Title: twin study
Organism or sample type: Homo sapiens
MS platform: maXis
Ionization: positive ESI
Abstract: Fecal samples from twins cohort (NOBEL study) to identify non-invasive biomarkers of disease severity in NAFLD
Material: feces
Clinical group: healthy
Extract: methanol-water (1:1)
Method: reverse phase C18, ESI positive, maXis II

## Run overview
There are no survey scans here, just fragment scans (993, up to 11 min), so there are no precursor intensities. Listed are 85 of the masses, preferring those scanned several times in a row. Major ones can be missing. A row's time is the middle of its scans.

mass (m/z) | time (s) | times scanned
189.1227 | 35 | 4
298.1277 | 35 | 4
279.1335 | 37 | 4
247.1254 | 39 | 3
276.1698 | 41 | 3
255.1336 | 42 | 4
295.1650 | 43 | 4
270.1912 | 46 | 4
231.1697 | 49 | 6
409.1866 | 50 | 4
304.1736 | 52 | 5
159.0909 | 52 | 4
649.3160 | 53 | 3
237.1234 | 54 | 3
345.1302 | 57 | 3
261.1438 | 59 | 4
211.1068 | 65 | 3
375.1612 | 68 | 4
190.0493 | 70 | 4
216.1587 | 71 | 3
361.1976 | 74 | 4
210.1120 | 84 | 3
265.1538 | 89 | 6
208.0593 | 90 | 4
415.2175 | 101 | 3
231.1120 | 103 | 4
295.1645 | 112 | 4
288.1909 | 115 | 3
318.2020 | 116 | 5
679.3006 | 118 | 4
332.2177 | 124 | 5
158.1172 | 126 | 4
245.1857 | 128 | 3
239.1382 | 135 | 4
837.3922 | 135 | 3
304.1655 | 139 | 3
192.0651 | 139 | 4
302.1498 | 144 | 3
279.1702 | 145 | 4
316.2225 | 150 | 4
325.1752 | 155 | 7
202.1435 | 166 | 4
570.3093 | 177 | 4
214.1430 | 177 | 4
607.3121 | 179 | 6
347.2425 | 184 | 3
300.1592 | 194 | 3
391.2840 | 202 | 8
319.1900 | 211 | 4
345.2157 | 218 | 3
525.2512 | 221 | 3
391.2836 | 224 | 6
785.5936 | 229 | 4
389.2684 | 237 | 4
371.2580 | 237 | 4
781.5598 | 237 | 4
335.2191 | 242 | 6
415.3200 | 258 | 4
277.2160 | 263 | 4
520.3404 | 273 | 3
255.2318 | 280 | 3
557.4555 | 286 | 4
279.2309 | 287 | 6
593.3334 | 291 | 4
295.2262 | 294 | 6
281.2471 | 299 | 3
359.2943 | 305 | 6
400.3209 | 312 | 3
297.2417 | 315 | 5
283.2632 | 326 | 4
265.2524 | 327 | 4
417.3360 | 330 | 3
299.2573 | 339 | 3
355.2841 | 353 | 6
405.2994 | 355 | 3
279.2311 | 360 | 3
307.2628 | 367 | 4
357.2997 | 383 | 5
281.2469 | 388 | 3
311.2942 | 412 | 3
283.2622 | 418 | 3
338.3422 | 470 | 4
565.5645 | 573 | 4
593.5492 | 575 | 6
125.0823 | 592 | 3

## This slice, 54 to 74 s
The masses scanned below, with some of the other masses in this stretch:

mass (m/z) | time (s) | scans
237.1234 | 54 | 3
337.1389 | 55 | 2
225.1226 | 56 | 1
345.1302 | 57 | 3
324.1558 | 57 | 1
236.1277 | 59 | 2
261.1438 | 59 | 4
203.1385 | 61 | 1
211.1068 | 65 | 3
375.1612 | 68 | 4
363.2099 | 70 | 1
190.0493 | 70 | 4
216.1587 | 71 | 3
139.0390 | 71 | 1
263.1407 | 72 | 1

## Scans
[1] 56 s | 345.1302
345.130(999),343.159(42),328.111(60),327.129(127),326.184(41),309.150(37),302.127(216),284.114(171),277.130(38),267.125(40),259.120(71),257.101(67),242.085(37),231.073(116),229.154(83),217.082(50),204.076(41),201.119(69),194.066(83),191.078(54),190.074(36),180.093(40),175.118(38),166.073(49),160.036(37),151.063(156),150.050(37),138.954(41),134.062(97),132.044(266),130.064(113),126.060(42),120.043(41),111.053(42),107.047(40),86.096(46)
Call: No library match. No formula scored well. By mass alone: 130.064 C9H8N+, 86.096 C5H12N+.

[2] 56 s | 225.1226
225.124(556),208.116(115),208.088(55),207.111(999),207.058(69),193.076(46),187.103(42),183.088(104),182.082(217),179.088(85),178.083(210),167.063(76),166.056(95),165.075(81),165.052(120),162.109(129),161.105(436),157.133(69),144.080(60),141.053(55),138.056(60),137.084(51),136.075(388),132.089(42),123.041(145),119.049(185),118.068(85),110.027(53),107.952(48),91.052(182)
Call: Likely formula C11H16N2O3 ([M+H]+, ion C11H17N2O3+).
Ranked candidates for C11H16N2O3 [M+H]+: 0.10 Nifenalol, CC(C)NCC(O)c1ccc([N+](=O)[O-])cc1; 0.90 something else
Peak formulas, by exact mass: 225.124 C11H17N2O3+ precursor; 207.111 C11H15N2O2+ (loss of H2O); 182.082 C9H12NO3+ (loss of C2H5N); 144.080 C10H10N+; 141.053 C7H9O3+ (loss of C4H8N2); 136.075 C8H10NO+ (loss of C3H7NO2); 119.049 C8H7O+

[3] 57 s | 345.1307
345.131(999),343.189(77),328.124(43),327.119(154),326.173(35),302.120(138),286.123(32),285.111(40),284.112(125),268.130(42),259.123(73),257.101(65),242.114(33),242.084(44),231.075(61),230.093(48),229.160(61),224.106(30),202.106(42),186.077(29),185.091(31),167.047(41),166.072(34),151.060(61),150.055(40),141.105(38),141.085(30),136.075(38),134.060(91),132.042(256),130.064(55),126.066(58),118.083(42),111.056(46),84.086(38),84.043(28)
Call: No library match. No formula scored well. Mass differences fit H2O to 327.119, C2H4O2 to 285.111. By mass alone: 136.075 C8H10NO+, 84.043 C4H6NO+.

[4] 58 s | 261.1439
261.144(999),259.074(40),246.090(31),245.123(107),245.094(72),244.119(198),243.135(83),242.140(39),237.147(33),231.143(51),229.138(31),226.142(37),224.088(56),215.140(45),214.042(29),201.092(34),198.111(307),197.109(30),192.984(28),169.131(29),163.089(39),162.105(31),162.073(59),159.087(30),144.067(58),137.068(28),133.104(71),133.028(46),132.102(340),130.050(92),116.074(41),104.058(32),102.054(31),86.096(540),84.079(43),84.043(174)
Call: Tentatively gamma-Glutamylleucine, CC(C)CC(NC(=O)CCC(N)C(=O)O)C(=O)O or a related isomer (C11H20N2O5, [M+H]+). Likely class: Carboxylic acids and derivatives.
Peak formulas, by exact mass: 261.144 C11H21N2O5+ precursor; 198.111 C10H16NO3+ (loss of CH5NO2); 144.067 C9H8N2+•; 133.028 C8H5O2+; 132.102 C6H14NO2+; 130.050 C5H8NO3+; 102.054 C4H8NO2+; 86.096 C5H12N+; 84.079 C5H10N+; 84.043 C4H6NO+

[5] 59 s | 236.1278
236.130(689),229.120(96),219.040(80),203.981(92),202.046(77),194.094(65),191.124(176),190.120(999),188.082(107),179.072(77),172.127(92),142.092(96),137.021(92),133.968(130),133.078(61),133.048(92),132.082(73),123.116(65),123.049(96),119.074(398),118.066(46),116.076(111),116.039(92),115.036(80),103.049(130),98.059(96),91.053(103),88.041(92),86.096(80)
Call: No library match. No formula scored well. By mass alone: 86.096 C5H12N+.

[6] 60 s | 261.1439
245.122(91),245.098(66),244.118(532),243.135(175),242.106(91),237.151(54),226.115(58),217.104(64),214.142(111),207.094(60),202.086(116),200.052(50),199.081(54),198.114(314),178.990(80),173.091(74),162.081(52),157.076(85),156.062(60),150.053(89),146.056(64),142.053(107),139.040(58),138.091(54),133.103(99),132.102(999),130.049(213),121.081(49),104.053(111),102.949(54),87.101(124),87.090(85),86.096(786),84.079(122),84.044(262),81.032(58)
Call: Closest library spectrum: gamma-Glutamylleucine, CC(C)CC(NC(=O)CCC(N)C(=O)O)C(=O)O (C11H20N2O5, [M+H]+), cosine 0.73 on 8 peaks; too weak to name it. Formula candidates: C11H21N2O5+ 0.96. If right, neutral C11H20N2O5, [M+H]+. Under C11H21N2O5+: fragments: 244.118 C11H18NO5+, 173.091 C7H13N2O3+, 157.076 C10H9N2+, 138.091 C8H12NO+, 132.102 C6H14NO2+, 130.049 C5H8NO3+, 86.096 C5H12N+, 84.044 C4H6NO+, 81.032 C5H5O+. Mass differences fit NH3 to 244.118, C5H7NO3 to 132.102.

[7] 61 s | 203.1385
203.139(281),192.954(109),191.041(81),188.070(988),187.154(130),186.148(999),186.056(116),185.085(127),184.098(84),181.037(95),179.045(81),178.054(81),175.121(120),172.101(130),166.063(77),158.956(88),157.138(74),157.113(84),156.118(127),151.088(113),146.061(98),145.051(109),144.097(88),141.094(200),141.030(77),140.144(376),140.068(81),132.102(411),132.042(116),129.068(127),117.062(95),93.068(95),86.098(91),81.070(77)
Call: Tentative composition C9H19N2O3+. Some main peaks are unassigned, so the spectrum may be mixed.

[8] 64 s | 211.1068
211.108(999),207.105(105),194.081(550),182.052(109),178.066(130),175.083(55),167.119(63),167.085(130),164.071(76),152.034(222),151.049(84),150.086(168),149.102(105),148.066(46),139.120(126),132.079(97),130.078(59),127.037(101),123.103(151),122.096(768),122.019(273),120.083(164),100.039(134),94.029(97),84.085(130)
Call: Tentative composition C10H15N2O3+. This scan alone may not settle the call.
Peak formulas, by exact mass: 211.108 C10H15N2O3+ precursor; 194.081 C10H12NO3+ (loss of NH3); 152.034 C7H6NO3+ (loss of C3H9N); 151.049 C7H7N2O2+ (loss of C3H8O); 127.037 C6H7O3+ (loss of C4H8N2); 122.096 C8H12N+ (loss of C2H3NO3); 100.039 C4H6NO2+; 94.029 C5H4NO+

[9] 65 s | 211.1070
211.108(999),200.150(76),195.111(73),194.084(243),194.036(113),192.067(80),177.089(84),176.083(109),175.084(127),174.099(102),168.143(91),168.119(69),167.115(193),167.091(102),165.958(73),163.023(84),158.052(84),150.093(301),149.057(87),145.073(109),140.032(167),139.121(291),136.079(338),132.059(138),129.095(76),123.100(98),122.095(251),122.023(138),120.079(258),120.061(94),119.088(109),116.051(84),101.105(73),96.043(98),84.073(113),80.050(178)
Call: Tentative composition C10H15N2O3+.

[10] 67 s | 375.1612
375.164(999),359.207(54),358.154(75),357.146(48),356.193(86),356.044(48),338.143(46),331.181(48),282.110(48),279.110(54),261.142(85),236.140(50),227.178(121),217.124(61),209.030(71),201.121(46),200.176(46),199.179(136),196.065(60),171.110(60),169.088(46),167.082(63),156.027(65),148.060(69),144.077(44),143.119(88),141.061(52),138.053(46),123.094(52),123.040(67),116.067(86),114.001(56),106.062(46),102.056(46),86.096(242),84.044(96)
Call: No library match. No formula scored well. By mass alone: 86.096 C5H12N+, 84.044 C4H6NO+.

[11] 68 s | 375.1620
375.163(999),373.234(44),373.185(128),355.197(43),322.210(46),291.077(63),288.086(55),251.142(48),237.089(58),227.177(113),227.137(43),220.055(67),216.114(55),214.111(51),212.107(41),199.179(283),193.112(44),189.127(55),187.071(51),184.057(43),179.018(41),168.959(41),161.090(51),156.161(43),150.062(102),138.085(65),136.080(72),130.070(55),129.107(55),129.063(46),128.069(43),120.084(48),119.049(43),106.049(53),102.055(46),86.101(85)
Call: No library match. No formula scored well. By mass alone: 106.049 C3H8NO3+, 102.055 C4H8NO2+.

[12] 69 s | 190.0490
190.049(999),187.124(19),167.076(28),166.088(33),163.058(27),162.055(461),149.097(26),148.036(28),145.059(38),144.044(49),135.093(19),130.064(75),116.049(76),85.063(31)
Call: [M+H]+ of C10H7NO3, probably Kynurenic acid, O=C(O)c1cc(=O)c2ccccc2[nH]1. This scan alone may not settle the call.
Ranked candidates for C10H7NO3 [M+H]+: 0.72 Kynurenic acid, O=C(O)c1cc(=O)c2ccccc2[nH]1; 0.28 something else
Peak formulas, by exact mass: 190.049 C10H8NO3+ precursor; 162.055 C9H8NO2+ (loss of CO); 144.044 C9H6NO+ (loss of CH2O2); 116.049 C8H6N+ (loss of C2H2O3)

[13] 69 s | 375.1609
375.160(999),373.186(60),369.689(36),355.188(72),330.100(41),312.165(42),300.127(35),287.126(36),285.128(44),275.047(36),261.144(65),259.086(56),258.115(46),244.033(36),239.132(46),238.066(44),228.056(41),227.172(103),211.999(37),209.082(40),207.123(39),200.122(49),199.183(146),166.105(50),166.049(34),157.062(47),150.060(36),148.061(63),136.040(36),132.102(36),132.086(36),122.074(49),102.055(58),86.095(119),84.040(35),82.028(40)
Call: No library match. No formula scored well. Mass differences fit C2H5NO2 to 300.127. By mass alone: 132.102 C6H14NO2+, 102.055 C4H8NO2+, 82.028 C4H4NO+.

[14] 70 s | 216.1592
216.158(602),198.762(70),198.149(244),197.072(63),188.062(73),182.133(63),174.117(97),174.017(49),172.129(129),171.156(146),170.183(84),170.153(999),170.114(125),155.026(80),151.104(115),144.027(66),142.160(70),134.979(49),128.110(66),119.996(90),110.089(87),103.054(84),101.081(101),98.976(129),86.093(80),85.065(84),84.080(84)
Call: Likely formula C11H21NO3 ([M+H]+, ion C11H22NO3+).
Peak formulas, by exact mass: 216.158 C11H22NO3+ precursor; 198.149 C11H20NO2+ (loss of H2O); 170.153 C10H20NO+ (loss of CH2O2); 103.054 C8H7+; 85.065 C5H9O+; 84.080 C5H10N+

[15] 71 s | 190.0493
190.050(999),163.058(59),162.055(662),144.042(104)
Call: [M+H]+ of C10H7NO3, probably Kynurenic acid, O=C(O)c1cc(=O)c2ccccc2[nH]1. This scan alone may not settle the call.
Ranked candidates for C10H7NO3 [M+H]+: 0.72 Kynurenic acid, O=C(O)c1cc(=O)c2ccccc2[nH]1; 0.28 something else
Peak formulas, by exact mass: 190.050 C10H8NO3+ precursor; 162.055 C9H8NO2+ (loss of CO)

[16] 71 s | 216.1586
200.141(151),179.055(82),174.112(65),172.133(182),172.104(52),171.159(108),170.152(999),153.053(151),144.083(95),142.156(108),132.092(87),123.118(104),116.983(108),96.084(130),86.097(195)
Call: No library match. Formula candidates: C11H22NO3+ 0.86. If right, neutral C11H21NO3, [M+H]+. Under C11H22NO3+: fragment formulas: 174.112 C8H16NO3+, 172.133 C9H18NO2+, 170.152 C10H20NO+, 86.097 C5H12N+. Mass differences fit CH2O2 to 170.152.

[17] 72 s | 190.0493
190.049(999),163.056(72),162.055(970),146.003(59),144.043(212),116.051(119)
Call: Likely formula C10H7NO3 ([M+H]+, ion C10H8NO3+). This scan alone may not settle the call.
Ranked candidates for C10H7NO3 [M+H]+: 0.25 Kynurenic acid, O=C(O)c1cc(=O)c2ccccc2[nH]1; 0.07 8-hydroxy-2-quinolinecarboxylic acid, O=C(O)c1ccc2cccc(O)c2n1; 0.68 something else
Peak formulas, by exact mass: 190.049 C10H8NO3+ precursor; 162.055 C9H8NO2+ (loss of CO); 144.043 C9H6NO+ (loss of CH2O2)

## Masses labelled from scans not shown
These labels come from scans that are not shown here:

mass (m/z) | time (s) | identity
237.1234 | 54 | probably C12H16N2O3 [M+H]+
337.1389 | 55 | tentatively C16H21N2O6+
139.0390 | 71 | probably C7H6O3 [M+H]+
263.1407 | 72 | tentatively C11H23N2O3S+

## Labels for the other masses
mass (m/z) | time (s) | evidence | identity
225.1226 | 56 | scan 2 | probably C11H16N2O3 [M+H]+
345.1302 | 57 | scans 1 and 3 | unknown
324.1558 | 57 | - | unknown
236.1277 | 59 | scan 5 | unknown
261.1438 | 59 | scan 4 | tentatively gamma-Glutamylleucine or an isomer, C11H20N2O5 [M+H]+
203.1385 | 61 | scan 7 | tentatively C9H19N2O3+ (the spectrum may be mixed)
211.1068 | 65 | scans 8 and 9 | tentatively C10H15N2O3+
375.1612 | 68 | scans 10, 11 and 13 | unknown
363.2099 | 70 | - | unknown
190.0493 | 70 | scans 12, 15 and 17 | likely Kynurenic acid, C10H7NO3 [M+H]+
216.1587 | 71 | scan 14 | probably C11H21NO3 [M+H]+